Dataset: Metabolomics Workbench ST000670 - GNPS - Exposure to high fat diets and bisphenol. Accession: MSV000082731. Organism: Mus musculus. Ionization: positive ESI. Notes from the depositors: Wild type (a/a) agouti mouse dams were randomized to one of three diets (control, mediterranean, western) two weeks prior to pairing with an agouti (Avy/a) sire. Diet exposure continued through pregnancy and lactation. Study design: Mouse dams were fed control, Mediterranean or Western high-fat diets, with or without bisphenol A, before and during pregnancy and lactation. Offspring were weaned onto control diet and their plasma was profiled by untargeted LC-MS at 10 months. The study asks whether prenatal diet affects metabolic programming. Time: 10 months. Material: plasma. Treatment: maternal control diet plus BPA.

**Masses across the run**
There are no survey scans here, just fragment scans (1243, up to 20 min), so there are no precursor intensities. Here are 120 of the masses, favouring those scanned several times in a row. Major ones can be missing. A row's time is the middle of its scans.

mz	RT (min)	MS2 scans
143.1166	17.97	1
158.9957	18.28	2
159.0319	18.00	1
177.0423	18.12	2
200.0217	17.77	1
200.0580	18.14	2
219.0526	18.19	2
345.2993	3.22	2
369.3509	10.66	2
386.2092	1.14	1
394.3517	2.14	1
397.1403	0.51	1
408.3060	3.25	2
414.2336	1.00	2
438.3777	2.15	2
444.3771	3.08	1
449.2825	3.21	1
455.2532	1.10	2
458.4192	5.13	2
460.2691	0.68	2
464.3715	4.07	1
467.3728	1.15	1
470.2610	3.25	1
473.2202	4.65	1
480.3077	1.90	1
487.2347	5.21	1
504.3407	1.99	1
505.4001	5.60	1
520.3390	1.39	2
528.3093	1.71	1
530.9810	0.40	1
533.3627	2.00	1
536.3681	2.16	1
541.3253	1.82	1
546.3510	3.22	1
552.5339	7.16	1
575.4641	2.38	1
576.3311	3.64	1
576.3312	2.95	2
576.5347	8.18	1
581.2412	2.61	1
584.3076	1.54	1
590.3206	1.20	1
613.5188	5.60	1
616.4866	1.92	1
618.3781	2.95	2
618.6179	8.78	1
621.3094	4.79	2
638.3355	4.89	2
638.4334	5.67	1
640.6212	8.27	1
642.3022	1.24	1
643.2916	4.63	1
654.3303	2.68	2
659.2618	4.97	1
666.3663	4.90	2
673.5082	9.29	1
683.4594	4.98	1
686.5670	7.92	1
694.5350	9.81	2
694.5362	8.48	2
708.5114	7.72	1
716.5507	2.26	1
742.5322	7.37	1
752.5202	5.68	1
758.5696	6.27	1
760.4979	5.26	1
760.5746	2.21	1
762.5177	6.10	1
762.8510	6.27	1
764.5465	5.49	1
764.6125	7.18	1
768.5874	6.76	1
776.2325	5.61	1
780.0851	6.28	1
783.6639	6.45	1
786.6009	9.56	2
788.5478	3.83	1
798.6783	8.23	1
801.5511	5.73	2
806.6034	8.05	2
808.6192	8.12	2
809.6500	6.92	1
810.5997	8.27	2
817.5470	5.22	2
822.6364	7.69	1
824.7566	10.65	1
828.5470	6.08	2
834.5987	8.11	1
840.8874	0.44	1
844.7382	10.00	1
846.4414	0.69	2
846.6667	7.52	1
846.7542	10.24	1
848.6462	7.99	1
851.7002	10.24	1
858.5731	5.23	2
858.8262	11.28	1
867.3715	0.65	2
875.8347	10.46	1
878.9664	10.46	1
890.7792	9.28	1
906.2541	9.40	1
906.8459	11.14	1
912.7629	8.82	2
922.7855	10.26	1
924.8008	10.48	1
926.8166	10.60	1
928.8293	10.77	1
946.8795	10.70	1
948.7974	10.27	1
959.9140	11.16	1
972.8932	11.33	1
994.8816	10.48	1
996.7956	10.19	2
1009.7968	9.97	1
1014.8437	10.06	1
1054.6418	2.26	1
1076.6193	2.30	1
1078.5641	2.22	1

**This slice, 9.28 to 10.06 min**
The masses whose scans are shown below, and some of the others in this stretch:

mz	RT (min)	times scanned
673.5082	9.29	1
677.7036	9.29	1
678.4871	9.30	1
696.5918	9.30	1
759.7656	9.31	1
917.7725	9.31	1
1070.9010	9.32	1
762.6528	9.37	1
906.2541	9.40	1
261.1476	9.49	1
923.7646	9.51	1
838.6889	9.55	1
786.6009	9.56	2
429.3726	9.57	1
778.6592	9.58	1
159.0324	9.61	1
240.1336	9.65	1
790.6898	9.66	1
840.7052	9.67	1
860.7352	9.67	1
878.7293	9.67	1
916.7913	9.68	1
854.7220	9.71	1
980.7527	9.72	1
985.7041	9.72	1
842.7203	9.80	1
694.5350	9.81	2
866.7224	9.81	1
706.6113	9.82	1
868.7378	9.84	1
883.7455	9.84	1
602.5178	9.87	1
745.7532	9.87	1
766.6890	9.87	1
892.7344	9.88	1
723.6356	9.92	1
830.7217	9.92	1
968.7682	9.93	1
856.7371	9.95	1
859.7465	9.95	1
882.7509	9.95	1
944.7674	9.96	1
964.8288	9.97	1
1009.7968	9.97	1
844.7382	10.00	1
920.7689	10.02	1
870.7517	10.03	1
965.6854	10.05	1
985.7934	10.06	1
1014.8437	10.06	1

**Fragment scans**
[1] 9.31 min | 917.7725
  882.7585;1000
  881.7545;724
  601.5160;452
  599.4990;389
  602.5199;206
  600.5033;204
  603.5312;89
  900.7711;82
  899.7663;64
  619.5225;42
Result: Best ion formula, uncertain: C57H105O8+. Likely class: Glycerolipids.
Peak assignments:
  599.4990: C39H67O4+
  601.5160: C39H69O4+
  603.5312: C39H71O4+
  881.7545: C57H101O6+ (loss of 2 H2O)
  899.7663: C57H103O7+ (loss of H2O)

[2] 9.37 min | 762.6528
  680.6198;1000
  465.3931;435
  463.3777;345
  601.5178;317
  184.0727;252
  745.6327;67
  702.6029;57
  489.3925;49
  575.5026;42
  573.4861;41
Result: Composition C47H88NO6+; not identified further. Likely class: Glycerolipids.
Peak assignments:
  463.3777: C29H51O4+
  465.3931: C29H53O4+
  489.3925: C31H53O4+
  573.4861: C37H65O4+
  575.5026: C37H67O4+
  601.5178: C39H69O4+
  680.6198: C42H82NO5+ (loss of C5H6O)
  702.6029: C44H80NO5+ (loss of C3H8O)
  745.6327: C47H85O6+ (loss of NH3)

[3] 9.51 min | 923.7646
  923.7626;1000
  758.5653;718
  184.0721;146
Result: Best ion formula, uncertain: C59H103O7+. This ion alone may not settle the call.

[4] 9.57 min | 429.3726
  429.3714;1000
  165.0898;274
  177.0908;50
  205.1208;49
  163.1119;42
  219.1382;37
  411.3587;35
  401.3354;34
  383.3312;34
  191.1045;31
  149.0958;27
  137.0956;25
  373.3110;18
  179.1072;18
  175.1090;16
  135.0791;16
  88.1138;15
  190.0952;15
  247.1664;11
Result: Composition C29H49O2+; not identified further.
Peak assignments:
  135.0791: C9H11O+
  137.0956: C9H13O+
  149.0958: C10H13O+
  163.1119: C11H15O+
  165.0898: C10H13O2+
  177.0908: C11H13O2+
  179.1072: C11H15O2+
  205.1208: C13H17O2+
  219.1382: C14H19O2+
  373.3110: C25H41O2+ (loss of C4H8)
  383.3312: C27H43O+ (loss of C2H6O)
  411.3587: C29H47O+ (loss of H2O)
  429.3714: C29H49O2+ precursor

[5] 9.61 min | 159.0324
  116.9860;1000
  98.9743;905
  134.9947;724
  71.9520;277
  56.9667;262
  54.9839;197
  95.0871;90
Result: Reads as inorganic or metal-containing ion.

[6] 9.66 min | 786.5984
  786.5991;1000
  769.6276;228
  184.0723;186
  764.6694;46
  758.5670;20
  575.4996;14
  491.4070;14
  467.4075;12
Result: Fragments are those of a phosphatidylcholine. Mass fits PC 36:2, C44H84NO8P, as [M+H]+.
Peak assignments:
  184.0723: C5H15NO4P+
  467.4075: C29H55O4+
  491.4070: C31H55O4+
  575.4996: C37H67O4+
  758.5670: C42H81NO8P+ (loss of C2H4)
  786.5991: C44H85NO8P+ precursor

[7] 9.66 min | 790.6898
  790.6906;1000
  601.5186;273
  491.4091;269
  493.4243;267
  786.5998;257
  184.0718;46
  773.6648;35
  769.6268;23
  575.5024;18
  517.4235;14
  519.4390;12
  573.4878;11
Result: Lipid: TG 46:3 (C49H88O6, [M+NH4]+). Only the total of carbons and double bonds is known.
Peak assignments:
  491.4091: C31H55O4+
  493.4243: C31H57O4+
  517.4235: C33H57O4+
  519.4390: C33H59O4+
  573.4878: C37H65O4+
  575.5024: C37H67O4+
  601.5186: C39H69O4+
  773.6648: C49H89O6+ (loss of NH3)
  790.6906: C49H92NO6+ precursor

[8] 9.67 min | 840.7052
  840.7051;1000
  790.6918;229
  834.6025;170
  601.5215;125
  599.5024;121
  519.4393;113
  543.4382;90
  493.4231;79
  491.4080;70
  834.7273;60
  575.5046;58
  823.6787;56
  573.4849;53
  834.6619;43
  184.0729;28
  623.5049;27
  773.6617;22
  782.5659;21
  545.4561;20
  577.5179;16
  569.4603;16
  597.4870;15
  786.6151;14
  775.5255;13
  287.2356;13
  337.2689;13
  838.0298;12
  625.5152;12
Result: Composition C53H94NO6+; not identified further.
Peak assignments:
  287.2356: C20H31O+
  491.4080: C31H55O4+
  493.4231: C31H57O4+
  519.4393: C33H59O4+
  543.4382: C35H59O4+
  545.4561: C35H61O4+
  573.4849: C37H65O4+
  577.5179: C37H69O4+
  597.4870: C39H65O4+
  599.5024: C39H67O4+
  601.5215: C39H69O4+
  623.5049: C41H67O4+
  625.5152: C41H69O4+
  773.6617: C49H89O6+ (loss of C4H5N)
  790.6918: C49H92NO6+ (loss of C4H2)
  823.6787: C53H91O6+ (loss of NH3)
  840.7051: C53H94NO6+ precursor

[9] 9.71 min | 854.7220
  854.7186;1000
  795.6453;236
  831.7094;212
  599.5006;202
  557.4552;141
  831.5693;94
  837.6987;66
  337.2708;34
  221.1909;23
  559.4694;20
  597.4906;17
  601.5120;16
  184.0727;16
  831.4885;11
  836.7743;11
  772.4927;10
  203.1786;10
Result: Level 3: TG 51:6 | C54H92O6 | [M+NH4]+. Sum composition; the individual chains are not resolved.
Peak assignments:
  203.1786: C15H23+
  221.1909: C15H25O+
  337.2708: C21H37O3+
  557.4552: C36H61O4+
  559.4694: C36H63O4+
  599.5006: C39H67O4+
  795.6453: C51H87O6+ (loss of C3H9N)
  837.6987: C54H93O6+ (loss of NH3)
  854.7186: C54H96NO6+ precursor

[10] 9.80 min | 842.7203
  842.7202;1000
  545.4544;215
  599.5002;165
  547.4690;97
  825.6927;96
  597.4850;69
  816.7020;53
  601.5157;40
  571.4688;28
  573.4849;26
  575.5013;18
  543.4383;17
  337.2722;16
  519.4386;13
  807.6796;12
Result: Composition C53H96NO6+; not identified further. Likely class: Glycerolipids.
Peak assignments:
  337.2722: C21H37O3+
  519.4386: C33H59O4+
  543.4383: C35H59O4+
  545.4544: C35H61O4+
  547.4690: C35H63O4+
  571.4688: C37H63O4+
  573.4849: C37H65O4+
  575.5013: C37H67O4+
  597.4850: C39H65O4+
  599.5002: C39H67O4+
  601.5157: C39H69O4+
  807.6796: C53H91O5+ (loss of H2O + NH3)
  816.7020: C51H94NO6+ (loss of C2H2)
  825.6927: C53H93O6+ (loss of NH3)
  842.7202: C53H96NO6+ precursor

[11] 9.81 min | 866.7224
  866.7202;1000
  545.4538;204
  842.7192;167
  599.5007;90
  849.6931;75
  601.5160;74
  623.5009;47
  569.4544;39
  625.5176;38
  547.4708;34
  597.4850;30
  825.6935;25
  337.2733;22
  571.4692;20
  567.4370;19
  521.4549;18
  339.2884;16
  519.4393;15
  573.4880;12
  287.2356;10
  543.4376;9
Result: Composition C55H96NO6+; not identified further. Likely class: Glycerolipids.
Peak assignments:
  287.2356: C20H31O+
  337.2733: C21H37O3+
  339.2884: C21H39O3+
  519.4393: C33H59O4+
  521.4549: C33H61O4+
  543.4376: C35H59O4+
  545.4538: C35H61O4+
  547.4708: C35H63O4+
  567.4370: C37H59O4+
  569.4544: C37H61O4+
  571.4692: C37H63O4+
  573.4880: C37H65O4+
  597.4850: C39H65O4+
  599.5007: C39H67O4+
  601.5160: C39H69O4+
  623.5009: C41H67O4+
  625.5176: C41H69O4+
  825.6935: C53H93O6+ (loss of C2H3N)
  849.6931: C55H93O6+ (loss of NH3)
  866.7202: C55H96NO6+ precursor

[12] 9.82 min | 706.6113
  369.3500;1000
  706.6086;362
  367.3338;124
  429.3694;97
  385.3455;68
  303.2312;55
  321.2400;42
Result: Lipid CE 20:4;O (C47H76O3, [M+NH4]+); chains and positions are not fixed.
Peak assignments:
  303.2312: C20H31O2+
  321.2400: C20H33O3+
  367.3338: C27H43+
  369.3500: C27H45+
  385.3455: C27H45O+
  429.3694: C29H49O2+
  706.6086: C47H80NO3+ precursor

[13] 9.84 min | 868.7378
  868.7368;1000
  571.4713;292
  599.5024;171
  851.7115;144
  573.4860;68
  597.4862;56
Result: Level 3: TG 52:6 | C55H94O6 | [M+NH4]+.
Peak assignments:
  571.4713: C37H63O4+
  573.4860: C37H65O4+
  597.4862: C39H65O4+
  599.5024: C39H67O4+
  851.7115: C55H95O6+ (loss of NH3)
  868.7368: C55H98NO6+ precursor

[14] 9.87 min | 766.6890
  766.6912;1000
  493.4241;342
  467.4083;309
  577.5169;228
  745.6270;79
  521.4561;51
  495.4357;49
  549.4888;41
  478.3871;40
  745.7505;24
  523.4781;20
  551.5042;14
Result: Lipid: TG 44:1 (C47H88O6, [M+NH4]+).
Peak assignments:
  467.4083: C29H55O4+
  493.4241: C31H57O4+
  521.4561: C33H61O4+
  549.4888: C35H65O4+
  551.5042: C35H67O4+
  577.5169: C37H69O4+
  766.6912: C47H92NO6+ precursor

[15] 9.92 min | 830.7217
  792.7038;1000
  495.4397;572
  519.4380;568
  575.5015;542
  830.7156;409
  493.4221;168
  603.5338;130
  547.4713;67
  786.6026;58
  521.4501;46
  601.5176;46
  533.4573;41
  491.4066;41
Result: Composition C52H96NO6+; not identified further. Likely class: Glycerolipids.
Peak assignments:
  491.4066: C31H55O4+
  493.4221: C31H57O4+
  495.4397: C31H59O4+
  519.4380: C33H59O4+
  533.4573: C34H61O4+
  547.4713: C35H63O4+
  575.5015: C37H67O4+
  601.5176: C39H69O4+
  603.5338: C39H71O4+
  792.7038: C49H94NO6+ (loss of C3H2)
  830.7156: C52H96NO6+ precursor

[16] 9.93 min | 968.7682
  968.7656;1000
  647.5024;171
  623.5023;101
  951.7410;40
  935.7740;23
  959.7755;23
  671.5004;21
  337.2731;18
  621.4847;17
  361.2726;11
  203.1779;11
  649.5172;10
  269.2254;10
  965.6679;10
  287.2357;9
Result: [M+NH4]+ of TG 60:12, C63H98O6 (rule-based lipid annotation). Sum composition; the individual chains are not resolved.
Peak assignments:
  203.1779: C15H23+
  269.2254: C20H29+
  287.2357: C20H31O+
  337.2731: C21H37O3+
  361.2726: C23H37O3+
  621.4847: C41H65O4+
  623.5023: C41H67O4+
  647.5024: C43H67O4+
  649.5172: C43H69O4+
  671.5004: C45H67O4+
  951.7410: C63H99O6+ (loss of NH3)
  968.7656: C63H102NO6+ precursor

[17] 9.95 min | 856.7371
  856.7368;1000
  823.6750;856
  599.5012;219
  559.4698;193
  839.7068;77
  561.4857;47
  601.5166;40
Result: Lipid: TG 51:5 (C54H94O6, [M+NH4]+).
Peak assignments:
  559.4698: C36H63O4+
  561.4857: C36H65O4+
  599.5012: C39H67O4+
  601.5166: C39H69O4+
  839.7068: C54H95O6+ (loss of NH3)
  856.7368: C54H98NO6+ precursor

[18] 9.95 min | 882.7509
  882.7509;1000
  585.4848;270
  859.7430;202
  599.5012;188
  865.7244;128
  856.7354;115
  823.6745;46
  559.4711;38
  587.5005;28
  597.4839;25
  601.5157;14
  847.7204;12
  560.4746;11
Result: Composition C56H100NO6+; not identified further. Likely class: Glycerolipids.
Peak assignments:
  559.4711: C36H63O4+
  585.4848: C38H65O4+
  587.5005: C38H67O4+
  597.4839: C39H65O4+
  599.5012: C39H67O4+
  601.5157: C39H69O4+
  823.6745: C53H91O6+ (loss of C3H9N)
  847.7204: C56H95O5+ (loss of H2O + NH3)
  856.7354: C54H98NO6+ (loss of C2H2)
  865.7244: C56H97O6+ (loss of NH3)
  882.7509: C56H100NO6+ precursor

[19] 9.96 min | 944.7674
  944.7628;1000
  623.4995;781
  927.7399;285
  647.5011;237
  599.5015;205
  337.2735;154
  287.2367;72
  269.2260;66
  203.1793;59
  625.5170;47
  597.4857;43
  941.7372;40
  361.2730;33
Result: Level 3: TG 58:10 | C61H98O6 | [M+NH4]+. Only the total of carbons and double bonds is known.
Peak assignments:
  203.1793: C15H23+
  269.2260: C20H29+
  287.2367: C20H31O+
  337.2735: C21H37O3+
  361.2730: C23H37O3+
  597.4857: C39H65O4+
  599.5015: C39H67O4+
  623.4995: C41H67O4+
  625.5170: C41H69O4+
  647.5011: C43H67O4+
  927.7399: C61H99O6+ (loss of NH3)
  944.7628: C61H102NO6+ precursor

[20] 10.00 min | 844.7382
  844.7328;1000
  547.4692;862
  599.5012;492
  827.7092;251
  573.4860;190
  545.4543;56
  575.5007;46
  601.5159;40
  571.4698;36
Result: Level 3: TG 50:4 | C53H94O6 | [M+NH4]+.
Peak assignments:
  545.4543: C35H61O4+
  547.4692: C35H63O4+
  571.4698: C37H63O4+
  573.4860: C37H65O4+
  575.5007: C37H67O4+
  599.5012: C39H67O4+
  601.5159: C39H69O4+
  827.7092: C53H95O6+ (loss of NH3)
  844.7328: C53H98NO6+ precursor

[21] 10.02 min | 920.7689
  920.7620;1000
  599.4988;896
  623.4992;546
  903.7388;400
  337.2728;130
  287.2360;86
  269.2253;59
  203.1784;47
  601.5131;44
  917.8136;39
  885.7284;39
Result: Lipid: TG 56:8 (C59H98O6, [M+NH4]+).
Peak assignments:
  203.1784: C15H23+
  269.2253: C20H29+
  287.2360: C20H31O+
  337.2728: C21H37O3+
  599.4988: C39H67O4+
  623.4992: C41H67O4+
  885.7284: C59H97O5+ (loss of H2O + NH3)
  903.7388: C59H99O6+ (loss of NH3)
  920.7620: C59H102NO6+ precursor

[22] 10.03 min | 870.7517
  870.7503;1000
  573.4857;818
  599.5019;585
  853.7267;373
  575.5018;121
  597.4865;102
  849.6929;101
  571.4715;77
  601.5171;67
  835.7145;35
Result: Lipid: TG 52:5 (C55H96O6, [M+NH4]+).
Peak assignments:
  571.4715: C37H63O4+
  573.4857: C37H65O4+
  575.5018: C37H67O4+
  597.4865: C39H65O4+
  599.5019: C39H67O4+
  601.5171: C39H69O4+
  835.7145: C55H95O5+ (loss of H2O + NH3)
  853.7267: C55H97O6+ (loss of NH3)
  870.7503: C55H100NO6+ precursor

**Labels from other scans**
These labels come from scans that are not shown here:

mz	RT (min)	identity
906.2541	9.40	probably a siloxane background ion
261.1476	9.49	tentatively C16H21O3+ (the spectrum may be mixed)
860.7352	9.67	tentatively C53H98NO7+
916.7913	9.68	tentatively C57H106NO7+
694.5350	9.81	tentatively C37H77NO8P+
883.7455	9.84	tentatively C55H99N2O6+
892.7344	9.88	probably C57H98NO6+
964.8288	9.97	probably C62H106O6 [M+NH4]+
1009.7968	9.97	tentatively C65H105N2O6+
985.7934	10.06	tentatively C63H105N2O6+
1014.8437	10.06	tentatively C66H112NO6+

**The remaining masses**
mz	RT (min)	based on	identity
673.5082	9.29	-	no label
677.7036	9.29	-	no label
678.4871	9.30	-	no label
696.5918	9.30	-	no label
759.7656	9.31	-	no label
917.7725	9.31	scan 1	tentatively C57H105O8+
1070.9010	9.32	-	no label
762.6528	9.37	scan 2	C47H88NO6+
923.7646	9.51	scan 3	tentatively C59H103O7+
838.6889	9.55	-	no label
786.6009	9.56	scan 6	PC 36:2, C44H84NO8P [M+H]+
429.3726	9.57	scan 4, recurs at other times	C29H49O2+ (perhaps background, or a peak's tail)
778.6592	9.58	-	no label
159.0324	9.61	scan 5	probably an inorganic or metal-containing ion
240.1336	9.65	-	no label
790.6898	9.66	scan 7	TG 46:3, C49H88O6 [M+NH4]+
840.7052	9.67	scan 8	C53H94NO6+
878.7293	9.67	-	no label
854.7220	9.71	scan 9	TG 51:6, C54H92O6 [M+NH4]+
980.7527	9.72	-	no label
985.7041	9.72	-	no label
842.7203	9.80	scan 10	C53H96NO6+
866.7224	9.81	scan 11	C55H96NO6+
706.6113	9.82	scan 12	CE 20:4;O, C47H76O3 [M+NH4]+
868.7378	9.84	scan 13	TG 52:6, C55H94O6 [M+NH4]+
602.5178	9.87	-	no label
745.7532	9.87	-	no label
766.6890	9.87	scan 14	TG 44:1, C47H88O6 [M+NH4]+
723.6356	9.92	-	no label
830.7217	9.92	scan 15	C52H96NO6+
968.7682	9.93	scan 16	TG 60:12, C63H98O6 [M+NH4]+
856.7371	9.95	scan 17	TG 51:5, C54H94O6 [M+NH4]+
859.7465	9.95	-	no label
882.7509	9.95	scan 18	C56H100NO6+
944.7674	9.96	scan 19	TG 58:10, C61H98O6 [M+NH4]+
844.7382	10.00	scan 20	TG 50:4, C53H94O6 [M+NH4]+
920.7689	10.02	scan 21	TG 56:8, C59H98O6 [M+NH4]+
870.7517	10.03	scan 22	TG 52:5, C55H96O6 [M+NH4]+
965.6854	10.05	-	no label